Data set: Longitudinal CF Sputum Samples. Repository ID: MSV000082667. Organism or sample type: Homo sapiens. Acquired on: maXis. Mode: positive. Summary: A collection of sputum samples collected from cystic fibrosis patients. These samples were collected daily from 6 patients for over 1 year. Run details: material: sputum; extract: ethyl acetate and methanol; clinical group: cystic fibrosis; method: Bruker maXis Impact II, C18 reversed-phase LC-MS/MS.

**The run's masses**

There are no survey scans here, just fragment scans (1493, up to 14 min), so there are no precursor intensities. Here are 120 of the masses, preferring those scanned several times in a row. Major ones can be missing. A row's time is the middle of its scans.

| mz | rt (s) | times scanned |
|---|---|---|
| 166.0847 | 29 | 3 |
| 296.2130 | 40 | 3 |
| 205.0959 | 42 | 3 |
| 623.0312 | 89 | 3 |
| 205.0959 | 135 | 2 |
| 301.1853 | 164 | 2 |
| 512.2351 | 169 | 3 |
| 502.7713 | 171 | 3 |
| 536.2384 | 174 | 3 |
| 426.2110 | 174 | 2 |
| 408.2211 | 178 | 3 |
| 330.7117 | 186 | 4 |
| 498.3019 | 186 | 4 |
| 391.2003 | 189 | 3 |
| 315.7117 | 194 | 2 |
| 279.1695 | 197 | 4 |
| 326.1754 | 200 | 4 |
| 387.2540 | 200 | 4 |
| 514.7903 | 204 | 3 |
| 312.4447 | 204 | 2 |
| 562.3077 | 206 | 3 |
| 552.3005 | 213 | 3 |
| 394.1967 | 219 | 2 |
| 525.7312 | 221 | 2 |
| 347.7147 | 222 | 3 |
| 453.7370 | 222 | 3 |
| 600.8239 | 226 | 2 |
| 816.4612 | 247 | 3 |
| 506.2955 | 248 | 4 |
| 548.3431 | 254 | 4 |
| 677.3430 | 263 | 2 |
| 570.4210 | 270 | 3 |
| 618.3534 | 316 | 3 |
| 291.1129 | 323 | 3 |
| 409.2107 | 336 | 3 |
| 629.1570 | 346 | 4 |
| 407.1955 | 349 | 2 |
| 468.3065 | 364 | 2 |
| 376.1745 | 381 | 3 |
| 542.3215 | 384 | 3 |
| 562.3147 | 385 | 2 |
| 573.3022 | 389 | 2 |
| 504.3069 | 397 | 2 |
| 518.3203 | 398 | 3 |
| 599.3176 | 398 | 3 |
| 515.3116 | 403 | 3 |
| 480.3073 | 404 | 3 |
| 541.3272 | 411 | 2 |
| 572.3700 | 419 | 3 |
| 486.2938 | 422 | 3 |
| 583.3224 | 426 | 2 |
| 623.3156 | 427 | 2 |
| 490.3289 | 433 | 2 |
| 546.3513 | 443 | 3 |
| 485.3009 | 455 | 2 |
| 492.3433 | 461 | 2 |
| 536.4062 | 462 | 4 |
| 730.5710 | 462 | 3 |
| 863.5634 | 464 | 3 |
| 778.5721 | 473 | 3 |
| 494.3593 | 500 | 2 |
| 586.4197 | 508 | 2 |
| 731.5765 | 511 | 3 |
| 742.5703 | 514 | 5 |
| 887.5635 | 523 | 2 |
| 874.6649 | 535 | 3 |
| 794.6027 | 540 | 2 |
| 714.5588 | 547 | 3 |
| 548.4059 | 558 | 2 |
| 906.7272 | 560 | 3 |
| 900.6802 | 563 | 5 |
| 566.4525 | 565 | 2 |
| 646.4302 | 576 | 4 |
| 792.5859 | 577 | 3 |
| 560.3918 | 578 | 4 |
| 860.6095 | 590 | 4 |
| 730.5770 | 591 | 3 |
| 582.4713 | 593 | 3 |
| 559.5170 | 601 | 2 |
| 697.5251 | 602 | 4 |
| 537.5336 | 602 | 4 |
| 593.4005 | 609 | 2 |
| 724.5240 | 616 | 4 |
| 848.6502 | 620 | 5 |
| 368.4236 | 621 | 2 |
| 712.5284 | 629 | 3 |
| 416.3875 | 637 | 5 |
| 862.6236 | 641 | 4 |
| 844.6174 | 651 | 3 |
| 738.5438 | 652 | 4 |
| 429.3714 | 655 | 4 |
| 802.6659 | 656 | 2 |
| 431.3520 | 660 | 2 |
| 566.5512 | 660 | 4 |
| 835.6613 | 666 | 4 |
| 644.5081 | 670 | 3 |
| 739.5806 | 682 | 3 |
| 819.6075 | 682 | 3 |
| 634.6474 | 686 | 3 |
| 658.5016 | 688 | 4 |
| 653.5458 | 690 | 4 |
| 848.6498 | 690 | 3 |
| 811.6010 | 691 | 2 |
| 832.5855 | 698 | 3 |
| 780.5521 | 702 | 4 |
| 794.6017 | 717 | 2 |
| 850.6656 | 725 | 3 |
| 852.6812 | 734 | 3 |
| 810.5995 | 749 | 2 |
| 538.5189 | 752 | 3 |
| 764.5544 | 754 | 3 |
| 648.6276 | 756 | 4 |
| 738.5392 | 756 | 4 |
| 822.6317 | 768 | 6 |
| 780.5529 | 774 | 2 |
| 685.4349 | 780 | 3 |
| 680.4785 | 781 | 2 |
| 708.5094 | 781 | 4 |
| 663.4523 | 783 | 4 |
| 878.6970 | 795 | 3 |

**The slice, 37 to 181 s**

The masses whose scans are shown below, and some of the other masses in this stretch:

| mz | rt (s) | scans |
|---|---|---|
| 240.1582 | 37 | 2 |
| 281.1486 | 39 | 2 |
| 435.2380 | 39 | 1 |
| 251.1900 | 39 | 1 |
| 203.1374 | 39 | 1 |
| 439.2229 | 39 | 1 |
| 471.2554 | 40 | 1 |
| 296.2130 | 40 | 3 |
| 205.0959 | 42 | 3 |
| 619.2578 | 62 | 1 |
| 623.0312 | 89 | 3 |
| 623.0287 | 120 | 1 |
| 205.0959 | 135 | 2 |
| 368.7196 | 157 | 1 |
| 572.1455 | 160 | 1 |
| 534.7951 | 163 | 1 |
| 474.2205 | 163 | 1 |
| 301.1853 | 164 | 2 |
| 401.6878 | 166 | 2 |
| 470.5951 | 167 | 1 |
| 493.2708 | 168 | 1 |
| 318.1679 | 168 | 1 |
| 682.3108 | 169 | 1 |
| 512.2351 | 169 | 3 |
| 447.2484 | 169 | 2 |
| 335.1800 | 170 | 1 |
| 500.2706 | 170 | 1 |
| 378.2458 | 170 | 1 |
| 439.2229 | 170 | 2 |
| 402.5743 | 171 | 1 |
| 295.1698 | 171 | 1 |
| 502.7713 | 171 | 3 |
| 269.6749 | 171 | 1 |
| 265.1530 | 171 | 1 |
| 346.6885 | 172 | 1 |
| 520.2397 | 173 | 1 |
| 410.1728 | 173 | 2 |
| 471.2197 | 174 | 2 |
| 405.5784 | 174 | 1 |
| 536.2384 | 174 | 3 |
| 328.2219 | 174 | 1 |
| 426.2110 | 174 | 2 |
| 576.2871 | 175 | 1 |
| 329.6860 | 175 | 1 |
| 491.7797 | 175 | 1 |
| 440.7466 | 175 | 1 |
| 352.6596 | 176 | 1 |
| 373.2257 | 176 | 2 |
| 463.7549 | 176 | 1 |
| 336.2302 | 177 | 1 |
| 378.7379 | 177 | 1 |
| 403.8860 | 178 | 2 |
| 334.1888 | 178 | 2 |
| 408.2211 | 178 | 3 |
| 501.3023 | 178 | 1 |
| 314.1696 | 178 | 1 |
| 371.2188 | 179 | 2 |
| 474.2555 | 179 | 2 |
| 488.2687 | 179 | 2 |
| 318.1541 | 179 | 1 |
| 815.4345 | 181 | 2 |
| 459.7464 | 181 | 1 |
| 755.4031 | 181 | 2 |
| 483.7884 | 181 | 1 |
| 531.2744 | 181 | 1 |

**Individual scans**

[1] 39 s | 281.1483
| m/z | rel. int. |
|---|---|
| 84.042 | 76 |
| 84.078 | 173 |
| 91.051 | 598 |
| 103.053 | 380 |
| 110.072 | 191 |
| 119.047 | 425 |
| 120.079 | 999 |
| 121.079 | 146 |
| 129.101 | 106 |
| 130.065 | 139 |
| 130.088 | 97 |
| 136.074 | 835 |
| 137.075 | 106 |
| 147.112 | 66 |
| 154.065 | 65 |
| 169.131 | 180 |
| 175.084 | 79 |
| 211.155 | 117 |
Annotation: [M+H]+ of C14H20N2O4; a weak lead is Tyrosyl-Valine, CC(C)C(NC(=O)C(N)Cc1ccc(O)cc1)C(=O)O or something close to it. Confidence 0.50. Likely class: Carboxylic acids and derivatives.

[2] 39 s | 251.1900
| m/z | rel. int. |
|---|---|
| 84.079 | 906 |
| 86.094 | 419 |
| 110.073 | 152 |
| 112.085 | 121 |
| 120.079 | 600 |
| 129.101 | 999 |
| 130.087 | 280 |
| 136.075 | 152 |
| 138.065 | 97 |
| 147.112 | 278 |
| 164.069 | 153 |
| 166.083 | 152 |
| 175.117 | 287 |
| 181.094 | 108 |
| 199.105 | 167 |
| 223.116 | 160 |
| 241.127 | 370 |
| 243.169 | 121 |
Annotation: No confident match or formula.

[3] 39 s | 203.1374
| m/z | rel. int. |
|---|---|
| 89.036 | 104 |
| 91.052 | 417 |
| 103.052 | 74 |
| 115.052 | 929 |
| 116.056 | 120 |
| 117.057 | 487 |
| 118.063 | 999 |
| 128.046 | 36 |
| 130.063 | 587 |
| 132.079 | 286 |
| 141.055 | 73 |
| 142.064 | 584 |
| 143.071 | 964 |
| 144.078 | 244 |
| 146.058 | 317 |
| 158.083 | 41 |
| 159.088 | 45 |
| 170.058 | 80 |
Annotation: Tentative composition C9H19N2O3+.

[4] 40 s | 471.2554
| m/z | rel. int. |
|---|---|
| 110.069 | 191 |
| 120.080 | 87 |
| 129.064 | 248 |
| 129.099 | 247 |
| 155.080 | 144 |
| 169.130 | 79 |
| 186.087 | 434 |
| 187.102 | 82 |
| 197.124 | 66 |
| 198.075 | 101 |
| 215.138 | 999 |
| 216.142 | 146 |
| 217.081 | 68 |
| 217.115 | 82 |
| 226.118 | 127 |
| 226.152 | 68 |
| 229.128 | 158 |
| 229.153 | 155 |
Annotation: Tentative composition C20H35N6O7+. This spectrum alone may not be enough to confirm it. Confidence 0.60.
Structure candidates for C20H34N6O7 [M+H]+, most likely first:
- CC(C)CC(NC(=O)C(CCC(N)=O)NC(=O)C1CCCN1C(=O)C(N)CC(N)=O)C(=O)O (in silico): 0.06
- CCC(C)C(NC(=O)C(CCC(N)=O)NC(=O)C1CCCN1C(=O)C(N)CC(N)=O)C(=O)O (in silico): 0.04
- none of these: 0.90

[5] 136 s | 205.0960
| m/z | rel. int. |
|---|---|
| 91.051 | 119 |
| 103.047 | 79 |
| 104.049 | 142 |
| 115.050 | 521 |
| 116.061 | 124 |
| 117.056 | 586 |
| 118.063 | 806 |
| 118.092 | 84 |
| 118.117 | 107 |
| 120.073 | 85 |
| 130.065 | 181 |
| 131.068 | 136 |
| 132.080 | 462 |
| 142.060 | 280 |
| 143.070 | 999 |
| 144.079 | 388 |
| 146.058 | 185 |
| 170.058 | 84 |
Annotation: Ion C11H13N2O2+, likely [M+H]+ of C11H12N2O2; structure open. A better scan would help confirm this. Confidence 0.80.
Structure candidates for C11H12N2O2 [M+H]+, most likely first:
- Tryptophan, NC(Cc1c[nH]c2ccccc12)C(=O)O: 0.13
- none of these: 0.87

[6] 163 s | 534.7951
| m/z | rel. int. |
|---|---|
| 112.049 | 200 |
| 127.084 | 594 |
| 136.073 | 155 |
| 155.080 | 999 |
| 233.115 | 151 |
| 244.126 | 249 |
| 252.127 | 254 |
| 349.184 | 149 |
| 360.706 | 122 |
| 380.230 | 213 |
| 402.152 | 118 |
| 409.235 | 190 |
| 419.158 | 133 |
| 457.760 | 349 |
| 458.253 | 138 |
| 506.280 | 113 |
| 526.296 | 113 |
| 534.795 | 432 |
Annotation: Low-mass fragments fit 112.049 C4H6N3O+.

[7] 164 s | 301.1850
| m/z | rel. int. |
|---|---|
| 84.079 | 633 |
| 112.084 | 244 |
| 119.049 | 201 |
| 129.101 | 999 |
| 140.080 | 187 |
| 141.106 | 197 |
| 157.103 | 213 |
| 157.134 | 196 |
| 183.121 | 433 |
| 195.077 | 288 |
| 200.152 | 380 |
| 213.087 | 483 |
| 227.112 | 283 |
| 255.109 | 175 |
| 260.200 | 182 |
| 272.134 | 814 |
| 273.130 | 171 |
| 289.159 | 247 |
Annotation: Low-mass fragments fit 84.079 C5H10N+.

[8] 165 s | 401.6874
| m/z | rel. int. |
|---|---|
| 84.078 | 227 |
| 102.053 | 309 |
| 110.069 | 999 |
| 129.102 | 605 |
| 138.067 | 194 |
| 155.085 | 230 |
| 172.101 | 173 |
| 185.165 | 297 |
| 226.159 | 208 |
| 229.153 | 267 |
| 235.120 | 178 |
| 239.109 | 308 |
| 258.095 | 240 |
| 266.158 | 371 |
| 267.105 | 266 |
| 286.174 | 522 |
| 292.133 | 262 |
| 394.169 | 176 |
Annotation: Low-mass fragments fit 155.085 C12H11+, 102.053 C4H8NO2+.

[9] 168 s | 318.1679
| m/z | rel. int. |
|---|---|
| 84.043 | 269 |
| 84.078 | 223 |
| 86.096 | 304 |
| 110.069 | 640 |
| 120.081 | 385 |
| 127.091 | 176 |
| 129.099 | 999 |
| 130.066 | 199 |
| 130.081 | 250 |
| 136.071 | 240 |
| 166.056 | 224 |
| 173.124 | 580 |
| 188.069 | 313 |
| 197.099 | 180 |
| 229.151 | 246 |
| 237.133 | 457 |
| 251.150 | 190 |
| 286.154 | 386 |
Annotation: Low-mass fragments fit 120.081 C8H10N+, 86.096 C5H12N+, 84.043 C4H6NO+.

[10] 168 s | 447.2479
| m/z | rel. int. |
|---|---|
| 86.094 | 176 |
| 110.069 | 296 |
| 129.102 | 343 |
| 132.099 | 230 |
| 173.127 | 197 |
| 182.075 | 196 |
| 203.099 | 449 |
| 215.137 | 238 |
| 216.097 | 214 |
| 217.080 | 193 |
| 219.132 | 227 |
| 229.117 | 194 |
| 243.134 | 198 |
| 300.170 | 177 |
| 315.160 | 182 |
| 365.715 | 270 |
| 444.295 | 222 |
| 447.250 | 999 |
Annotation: Low-mass fragments fit 129.102 C6H13N2O+.

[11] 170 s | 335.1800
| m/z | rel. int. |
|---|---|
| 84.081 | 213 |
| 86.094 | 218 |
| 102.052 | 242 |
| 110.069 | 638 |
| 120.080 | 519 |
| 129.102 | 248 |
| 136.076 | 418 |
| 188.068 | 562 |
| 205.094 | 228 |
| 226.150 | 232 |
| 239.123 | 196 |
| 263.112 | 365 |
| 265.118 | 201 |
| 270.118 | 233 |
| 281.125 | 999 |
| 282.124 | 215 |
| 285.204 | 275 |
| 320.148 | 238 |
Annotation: Low-mass fragments fit 129.102 C6H13N2O+, 120.080 C8H10N+, 84.081 C5H10N+.

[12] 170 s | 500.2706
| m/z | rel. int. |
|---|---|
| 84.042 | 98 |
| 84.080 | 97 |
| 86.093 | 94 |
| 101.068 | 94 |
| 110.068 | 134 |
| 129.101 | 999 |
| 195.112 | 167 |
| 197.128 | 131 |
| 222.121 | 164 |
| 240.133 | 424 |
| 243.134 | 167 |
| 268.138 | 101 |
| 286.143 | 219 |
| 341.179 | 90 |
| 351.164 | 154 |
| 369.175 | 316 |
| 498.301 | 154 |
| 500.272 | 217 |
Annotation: Tentative composition C22H38N5O8+. Confidence 0.54.

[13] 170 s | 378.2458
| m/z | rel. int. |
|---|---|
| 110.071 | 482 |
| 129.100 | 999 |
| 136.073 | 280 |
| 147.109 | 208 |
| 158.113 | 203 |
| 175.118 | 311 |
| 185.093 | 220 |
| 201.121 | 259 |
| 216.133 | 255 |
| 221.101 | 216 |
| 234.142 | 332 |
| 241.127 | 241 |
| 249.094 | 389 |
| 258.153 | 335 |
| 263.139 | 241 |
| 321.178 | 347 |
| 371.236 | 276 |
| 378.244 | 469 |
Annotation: No confident match or formula.

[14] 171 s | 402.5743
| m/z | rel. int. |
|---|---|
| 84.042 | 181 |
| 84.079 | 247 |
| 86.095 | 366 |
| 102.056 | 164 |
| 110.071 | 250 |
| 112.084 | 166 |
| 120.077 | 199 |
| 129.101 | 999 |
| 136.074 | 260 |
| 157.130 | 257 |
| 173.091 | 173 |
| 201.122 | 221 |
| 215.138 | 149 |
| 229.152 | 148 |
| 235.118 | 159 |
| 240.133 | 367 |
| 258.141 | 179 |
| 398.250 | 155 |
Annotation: Low-mass fragments fit 86.095 C5H12N+.

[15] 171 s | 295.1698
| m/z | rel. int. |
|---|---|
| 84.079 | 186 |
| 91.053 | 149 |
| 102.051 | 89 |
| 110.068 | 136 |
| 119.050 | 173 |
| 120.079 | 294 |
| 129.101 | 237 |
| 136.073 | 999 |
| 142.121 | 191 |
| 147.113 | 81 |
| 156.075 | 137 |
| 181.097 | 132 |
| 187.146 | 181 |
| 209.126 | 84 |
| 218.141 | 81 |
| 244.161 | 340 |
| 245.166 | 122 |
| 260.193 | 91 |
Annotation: Low-mass fragments fit 91.053 C7H7+.

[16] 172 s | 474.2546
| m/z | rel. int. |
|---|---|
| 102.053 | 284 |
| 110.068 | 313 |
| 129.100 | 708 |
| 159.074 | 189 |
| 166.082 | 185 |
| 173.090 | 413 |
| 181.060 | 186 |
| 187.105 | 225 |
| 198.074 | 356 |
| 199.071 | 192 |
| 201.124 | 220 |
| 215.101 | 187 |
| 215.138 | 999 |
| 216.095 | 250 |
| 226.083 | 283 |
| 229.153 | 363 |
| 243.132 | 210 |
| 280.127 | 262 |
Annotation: Tentative composition C20H36N5O8+. A better scan would help confirm this. Confidence 0.68.

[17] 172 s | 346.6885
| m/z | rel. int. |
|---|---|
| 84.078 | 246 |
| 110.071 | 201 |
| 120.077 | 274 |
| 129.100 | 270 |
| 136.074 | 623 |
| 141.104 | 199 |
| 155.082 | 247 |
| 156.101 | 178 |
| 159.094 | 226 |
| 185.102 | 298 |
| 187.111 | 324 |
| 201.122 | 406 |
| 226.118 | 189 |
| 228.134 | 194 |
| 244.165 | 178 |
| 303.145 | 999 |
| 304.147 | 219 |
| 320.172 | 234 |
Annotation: Unassigned.

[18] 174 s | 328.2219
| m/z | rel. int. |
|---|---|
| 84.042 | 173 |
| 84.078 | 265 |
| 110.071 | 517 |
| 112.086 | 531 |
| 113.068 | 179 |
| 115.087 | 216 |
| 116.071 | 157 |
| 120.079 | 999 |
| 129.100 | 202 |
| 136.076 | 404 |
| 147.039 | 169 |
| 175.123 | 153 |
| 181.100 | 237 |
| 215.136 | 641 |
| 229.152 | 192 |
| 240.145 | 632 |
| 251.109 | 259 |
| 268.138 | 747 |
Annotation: Tentative composition C16H30N3O4+. This spectrum alone may not be enough to confirm it. Confidence 0.61.
Structure candidates for C16H29N3O4 [M+H]+, most likely first:
- Ile-Pro-Val, CCC(C)C(N)C(=O)N1CCCC1C(=O)NC(C(=O)O)C(C)C: 0.15
- Leu-Pro-Val, CC(C)CC(N)C(=O)N1CCCC1C(=O)NC(C(=O)O)C(C)C: 0.07
- none of these: 0.78

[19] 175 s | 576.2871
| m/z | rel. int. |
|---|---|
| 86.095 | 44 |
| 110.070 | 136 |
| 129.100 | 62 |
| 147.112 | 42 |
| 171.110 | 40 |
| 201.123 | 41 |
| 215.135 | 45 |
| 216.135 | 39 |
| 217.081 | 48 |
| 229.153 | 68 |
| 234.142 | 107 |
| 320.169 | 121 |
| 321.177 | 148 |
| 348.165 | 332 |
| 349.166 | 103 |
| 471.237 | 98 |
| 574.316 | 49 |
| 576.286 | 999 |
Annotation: Low-mass fragments fit 86.095 C5H12N+.

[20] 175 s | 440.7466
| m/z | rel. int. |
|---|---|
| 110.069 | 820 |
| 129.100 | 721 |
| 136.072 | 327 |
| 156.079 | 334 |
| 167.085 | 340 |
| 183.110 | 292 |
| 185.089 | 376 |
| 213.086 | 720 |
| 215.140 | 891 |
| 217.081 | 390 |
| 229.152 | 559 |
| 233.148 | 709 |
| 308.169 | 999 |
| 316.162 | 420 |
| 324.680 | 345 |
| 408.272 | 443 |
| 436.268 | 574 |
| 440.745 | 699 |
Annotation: Not annotated.

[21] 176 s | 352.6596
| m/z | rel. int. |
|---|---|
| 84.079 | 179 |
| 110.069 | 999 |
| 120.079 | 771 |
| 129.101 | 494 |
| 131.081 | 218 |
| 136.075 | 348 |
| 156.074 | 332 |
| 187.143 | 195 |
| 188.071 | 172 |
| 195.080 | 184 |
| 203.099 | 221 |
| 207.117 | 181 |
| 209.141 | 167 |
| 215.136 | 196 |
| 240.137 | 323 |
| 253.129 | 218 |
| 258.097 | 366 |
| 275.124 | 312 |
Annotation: Low-mass fragments fit 84.079 C5H10N+.

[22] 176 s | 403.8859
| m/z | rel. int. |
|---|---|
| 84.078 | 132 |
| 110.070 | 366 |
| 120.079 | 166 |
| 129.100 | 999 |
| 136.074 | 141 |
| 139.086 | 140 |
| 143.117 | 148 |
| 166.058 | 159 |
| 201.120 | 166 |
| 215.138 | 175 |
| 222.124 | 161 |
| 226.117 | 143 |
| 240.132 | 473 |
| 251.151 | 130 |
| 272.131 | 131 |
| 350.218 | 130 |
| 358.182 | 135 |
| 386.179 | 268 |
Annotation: Low-mass fragments fit 120.079 C8H10N+.

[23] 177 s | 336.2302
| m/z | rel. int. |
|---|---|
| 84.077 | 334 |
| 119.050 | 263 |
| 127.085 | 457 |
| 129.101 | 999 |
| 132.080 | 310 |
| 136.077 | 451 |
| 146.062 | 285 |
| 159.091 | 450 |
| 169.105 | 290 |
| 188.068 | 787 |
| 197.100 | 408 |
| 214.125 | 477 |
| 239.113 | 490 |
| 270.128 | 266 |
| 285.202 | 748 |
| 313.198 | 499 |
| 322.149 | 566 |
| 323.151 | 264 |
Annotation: Low-mass fragments fit 132.080 C9H10N+.

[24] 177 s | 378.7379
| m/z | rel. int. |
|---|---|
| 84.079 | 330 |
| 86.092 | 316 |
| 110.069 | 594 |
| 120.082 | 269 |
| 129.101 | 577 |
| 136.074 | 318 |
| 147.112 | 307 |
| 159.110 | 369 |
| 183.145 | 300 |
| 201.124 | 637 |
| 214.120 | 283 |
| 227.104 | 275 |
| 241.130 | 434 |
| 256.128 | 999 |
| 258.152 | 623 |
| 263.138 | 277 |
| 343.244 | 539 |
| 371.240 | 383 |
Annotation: Low-mass fragments fit 84.079 C5H10N+.

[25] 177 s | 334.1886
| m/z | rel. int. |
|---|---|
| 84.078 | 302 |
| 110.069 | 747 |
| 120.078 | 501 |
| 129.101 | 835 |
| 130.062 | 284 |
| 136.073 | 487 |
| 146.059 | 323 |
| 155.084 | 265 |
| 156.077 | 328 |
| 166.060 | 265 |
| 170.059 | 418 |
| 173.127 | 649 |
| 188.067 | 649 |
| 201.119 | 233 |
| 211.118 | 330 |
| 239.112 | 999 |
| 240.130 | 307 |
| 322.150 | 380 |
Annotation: Low-mass fragments fit 155.084 C12H11+.

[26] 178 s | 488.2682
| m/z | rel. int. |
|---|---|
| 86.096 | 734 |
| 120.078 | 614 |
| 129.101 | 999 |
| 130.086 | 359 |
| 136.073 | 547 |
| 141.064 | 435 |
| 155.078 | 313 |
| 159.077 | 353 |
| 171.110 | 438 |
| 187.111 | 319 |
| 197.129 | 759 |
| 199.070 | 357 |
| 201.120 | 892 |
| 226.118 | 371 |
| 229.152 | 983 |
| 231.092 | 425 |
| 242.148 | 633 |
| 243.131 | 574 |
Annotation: Ion C21H38N5O8+, likely [M+H]+ of C21H37N5O8; structure open. A better scan would help confirm this. Confidence 0.80.

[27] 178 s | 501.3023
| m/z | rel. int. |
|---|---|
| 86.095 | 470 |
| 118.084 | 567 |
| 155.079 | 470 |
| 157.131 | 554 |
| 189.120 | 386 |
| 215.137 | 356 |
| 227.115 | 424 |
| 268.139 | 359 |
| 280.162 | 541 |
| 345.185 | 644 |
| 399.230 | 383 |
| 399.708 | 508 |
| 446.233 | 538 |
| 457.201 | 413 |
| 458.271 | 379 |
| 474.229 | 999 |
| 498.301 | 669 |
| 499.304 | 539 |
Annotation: Low-mass fragments fit 118.084 C5H12NO2+.

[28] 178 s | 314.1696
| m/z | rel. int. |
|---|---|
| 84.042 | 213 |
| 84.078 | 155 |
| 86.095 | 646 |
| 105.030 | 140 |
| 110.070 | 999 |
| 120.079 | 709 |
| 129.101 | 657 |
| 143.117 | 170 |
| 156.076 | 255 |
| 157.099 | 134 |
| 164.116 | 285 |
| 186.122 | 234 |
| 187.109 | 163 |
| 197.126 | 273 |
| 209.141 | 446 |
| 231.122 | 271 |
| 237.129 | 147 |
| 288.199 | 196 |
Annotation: Low-mass fragments fit 86.095 C5H12N+. Candidate ion formulas, none certain: C14H24N3O5+ 0.22.

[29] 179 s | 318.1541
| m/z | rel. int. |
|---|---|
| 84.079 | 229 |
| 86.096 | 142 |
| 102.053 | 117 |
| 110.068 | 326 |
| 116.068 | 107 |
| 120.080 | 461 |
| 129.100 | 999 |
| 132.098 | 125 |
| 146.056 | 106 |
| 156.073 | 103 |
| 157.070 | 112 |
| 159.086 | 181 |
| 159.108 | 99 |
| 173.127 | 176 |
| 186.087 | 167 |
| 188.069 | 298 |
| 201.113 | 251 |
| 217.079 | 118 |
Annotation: Low-mass fragments fit 120.080 C8H10N+, 86.096 C5H12N+, 84.079 C5H10N+.

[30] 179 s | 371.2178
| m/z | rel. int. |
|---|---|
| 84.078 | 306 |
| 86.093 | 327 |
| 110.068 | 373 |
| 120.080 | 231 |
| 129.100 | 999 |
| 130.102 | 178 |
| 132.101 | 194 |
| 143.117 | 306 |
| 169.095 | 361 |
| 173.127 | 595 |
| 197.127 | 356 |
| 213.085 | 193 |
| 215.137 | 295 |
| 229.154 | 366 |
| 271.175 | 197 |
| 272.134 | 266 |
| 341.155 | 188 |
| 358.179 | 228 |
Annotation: Low-mass fragments fit 132.101 C6H14NO2+, 120.080 C8H10N+.

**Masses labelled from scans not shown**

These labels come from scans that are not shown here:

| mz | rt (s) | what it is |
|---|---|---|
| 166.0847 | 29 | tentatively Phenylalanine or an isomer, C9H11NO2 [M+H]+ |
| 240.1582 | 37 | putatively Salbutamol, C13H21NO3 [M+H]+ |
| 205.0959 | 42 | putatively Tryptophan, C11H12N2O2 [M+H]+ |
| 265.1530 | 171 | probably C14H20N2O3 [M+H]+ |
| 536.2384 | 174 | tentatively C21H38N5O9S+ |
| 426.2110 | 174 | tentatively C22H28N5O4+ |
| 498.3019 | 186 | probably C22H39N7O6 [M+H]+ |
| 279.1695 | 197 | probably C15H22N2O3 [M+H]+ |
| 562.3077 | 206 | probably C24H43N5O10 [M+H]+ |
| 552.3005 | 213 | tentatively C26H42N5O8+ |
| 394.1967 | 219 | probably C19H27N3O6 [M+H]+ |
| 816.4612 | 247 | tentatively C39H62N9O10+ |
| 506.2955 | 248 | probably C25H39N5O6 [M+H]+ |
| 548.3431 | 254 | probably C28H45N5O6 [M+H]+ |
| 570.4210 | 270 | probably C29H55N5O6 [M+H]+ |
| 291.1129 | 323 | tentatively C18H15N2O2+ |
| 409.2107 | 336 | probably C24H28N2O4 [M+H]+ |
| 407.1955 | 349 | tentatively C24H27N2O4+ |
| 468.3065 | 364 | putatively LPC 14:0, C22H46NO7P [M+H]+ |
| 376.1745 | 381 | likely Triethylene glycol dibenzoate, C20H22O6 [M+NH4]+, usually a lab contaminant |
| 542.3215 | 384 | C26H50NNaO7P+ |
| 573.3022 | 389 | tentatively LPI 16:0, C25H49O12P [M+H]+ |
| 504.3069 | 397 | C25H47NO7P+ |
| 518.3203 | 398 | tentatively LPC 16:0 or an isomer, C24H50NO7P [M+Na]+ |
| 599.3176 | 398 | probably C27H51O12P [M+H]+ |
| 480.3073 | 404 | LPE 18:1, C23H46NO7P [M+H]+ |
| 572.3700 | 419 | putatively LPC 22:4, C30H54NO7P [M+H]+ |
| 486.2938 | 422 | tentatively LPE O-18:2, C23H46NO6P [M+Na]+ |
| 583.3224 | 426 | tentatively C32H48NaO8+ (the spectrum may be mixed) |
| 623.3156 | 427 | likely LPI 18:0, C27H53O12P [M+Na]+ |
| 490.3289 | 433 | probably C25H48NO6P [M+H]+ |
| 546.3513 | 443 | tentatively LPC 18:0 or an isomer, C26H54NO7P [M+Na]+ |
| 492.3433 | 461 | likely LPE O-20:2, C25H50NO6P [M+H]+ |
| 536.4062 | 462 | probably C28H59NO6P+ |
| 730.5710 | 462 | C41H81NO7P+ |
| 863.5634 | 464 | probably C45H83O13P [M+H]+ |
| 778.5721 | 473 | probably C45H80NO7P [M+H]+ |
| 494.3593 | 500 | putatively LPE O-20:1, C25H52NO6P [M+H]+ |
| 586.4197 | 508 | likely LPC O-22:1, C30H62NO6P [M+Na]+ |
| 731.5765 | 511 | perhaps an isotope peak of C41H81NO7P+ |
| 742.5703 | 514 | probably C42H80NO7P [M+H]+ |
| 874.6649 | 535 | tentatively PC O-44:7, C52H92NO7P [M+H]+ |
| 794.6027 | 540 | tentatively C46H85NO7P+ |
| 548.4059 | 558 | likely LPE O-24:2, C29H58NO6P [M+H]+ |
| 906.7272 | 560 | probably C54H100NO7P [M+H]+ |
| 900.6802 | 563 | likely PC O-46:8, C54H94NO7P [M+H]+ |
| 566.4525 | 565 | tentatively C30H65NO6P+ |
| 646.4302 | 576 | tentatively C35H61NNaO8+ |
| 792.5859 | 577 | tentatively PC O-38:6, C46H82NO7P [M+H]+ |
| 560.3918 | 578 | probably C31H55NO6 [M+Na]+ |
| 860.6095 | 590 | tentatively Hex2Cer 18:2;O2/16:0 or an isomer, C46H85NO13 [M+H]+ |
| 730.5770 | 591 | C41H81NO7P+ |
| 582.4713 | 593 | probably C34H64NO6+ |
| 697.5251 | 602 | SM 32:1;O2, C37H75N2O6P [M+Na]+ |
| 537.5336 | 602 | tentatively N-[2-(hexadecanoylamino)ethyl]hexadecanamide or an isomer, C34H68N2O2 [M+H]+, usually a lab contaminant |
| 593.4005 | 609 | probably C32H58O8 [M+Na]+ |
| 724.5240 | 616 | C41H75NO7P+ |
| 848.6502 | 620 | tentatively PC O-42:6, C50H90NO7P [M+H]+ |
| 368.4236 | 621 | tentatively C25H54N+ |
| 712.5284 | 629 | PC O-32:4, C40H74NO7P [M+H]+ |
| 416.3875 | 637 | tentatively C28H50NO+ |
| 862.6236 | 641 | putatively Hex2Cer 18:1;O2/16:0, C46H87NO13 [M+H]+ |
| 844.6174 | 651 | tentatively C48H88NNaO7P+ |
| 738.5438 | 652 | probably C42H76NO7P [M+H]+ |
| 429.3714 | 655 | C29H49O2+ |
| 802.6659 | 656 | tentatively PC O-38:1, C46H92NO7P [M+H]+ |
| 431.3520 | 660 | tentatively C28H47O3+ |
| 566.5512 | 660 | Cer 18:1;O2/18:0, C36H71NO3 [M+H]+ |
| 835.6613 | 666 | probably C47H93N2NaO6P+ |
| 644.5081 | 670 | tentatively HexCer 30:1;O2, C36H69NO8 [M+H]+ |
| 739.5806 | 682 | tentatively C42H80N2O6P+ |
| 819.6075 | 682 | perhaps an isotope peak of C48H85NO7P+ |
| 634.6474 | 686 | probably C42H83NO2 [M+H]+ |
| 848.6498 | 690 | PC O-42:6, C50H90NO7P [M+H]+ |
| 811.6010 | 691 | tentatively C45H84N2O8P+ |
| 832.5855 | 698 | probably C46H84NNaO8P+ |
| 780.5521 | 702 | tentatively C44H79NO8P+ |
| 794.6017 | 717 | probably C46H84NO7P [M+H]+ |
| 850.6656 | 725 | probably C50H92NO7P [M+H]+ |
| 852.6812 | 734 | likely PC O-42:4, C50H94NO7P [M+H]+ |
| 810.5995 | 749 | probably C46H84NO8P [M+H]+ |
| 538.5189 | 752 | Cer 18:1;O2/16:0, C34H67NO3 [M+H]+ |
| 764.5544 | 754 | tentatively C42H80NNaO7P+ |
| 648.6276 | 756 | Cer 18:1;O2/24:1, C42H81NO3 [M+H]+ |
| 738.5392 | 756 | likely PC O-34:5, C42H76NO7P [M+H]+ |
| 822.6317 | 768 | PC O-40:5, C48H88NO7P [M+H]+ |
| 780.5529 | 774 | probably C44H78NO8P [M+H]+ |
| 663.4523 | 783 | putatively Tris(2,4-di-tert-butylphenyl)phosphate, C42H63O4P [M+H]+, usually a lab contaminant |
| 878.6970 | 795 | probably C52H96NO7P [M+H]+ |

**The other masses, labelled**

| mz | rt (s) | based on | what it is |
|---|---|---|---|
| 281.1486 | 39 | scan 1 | tentatively Tyrosyl-Valine or an isomer, C14H20N2O4 [M+H]+ |
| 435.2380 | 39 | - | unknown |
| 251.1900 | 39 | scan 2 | unknown |
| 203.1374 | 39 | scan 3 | tentatively C9H19N2O3+ |
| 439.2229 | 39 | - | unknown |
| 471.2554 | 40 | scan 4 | tentatively C20H35N6O7+ |
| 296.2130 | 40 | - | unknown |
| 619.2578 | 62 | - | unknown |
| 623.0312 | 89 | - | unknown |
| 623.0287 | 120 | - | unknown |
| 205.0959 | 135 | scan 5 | probably C11H12N2O2 [M+H]+ |
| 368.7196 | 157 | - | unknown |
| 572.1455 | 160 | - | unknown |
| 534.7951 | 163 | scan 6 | unknown |
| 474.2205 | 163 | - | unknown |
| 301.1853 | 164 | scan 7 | unknown |
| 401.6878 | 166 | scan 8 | unknown |
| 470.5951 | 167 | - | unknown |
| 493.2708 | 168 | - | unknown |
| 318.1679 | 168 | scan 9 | unknown |
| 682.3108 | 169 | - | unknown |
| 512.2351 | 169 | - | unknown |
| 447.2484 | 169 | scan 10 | unknown |
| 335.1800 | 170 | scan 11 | unknown |
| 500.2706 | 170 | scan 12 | tentatively C22H38N5O8+ |
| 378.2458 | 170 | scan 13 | unknown |
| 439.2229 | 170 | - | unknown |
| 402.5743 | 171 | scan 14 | unknown |
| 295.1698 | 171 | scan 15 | unknown |
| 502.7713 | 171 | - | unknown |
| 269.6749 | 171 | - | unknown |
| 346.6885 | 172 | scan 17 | unknown |
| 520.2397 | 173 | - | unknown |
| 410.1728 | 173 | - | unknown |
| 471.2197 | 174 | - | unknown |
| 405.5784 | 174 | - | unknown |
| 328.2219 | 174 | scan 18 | tentatively C16H30N3O4+ |
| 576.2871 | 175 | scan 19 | unknown |
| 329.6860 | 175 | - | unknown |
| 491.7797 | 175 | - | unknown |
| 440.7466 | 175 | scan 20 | unknown |
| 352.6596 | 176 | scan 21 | unknown |
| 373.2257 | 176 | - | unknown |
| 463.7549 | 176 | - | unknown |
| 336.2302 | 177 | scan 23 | unknown |
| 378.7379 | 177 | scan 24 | unknown |
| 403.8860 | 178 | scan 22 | unknown |
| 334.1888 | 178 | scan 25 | unknown |
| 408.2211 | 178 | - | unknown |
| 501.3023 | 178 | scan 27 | unknown |
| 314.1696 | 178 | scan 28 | unknown |
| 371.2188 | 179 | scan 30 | unknown |
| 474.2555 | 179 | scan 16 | tentatively C20H36N5O8+ |
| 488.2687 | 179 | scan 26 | probably C21H37N5O8 [M+H]+ |
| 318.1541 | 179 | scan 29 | unknown |
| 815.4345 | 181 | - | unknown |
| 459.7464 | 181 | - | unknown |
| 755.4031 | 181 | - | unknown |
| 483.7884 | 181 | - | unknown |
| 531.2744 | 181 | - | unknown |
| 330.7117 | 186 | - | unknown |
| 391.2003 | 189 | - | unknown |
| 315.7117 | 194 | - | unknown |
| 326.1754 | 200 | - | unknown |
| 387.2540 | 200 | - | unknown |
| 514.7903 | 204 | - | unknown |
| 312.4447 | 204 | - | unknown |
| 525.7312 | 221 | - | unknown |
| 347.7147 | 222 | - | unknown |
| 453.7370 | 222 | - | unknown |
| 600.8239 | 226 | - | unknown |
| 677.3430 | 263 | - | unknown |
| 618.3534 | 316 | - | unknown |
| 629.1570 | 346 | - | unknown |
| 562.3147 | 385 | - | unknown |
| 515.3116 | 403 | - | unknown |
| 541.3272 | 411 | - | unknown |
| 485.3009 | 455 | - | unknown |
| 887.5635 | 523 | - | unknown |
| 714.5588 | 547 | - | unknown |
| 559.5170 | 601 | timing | probably [M+Na]+ of the molecule that gives 537.5336 (tentatively N-[2-(hexadecanoylamino)ethyl]hexadecanamide or an isomer), usually a lab contaminant |
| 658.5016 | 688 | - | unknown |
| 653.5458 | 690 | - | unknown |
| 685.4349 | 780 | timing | probably [M+Na]+ of the molecule that gives 663.4523 (putatively Tris(2,4-di-tert-butylphenyl)phosphate), usually a lab contaminant |
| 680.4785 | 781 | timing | probably [M+NH4]+ of the molecule that gives 663.4523 (putatively Tris(2,4-di-tert-butylphenyl)phosphate), usually a lab contaminant |
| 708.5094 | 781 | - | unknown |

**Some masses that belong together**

- At 602 s, 2 masses probably come from one molecule, tentatively N-[2-(hexadecanoylamino)ethyl]hexadecanamide or an isomer (C34H68N2O2), usually a lab contaminant: 537.5336 [M+H]+ and 559.5170 [M+Na]+.
- At 783 s, 3 masses probably come from one molecule, putatively Tris(2,4-di-tert-butylphenyl)phosphate (C42H63O4P), usually a lab contaminant: 663.4523 [M+H]+, 685.4349 [M+Na]+ and 680.4785 [M+NH4]+.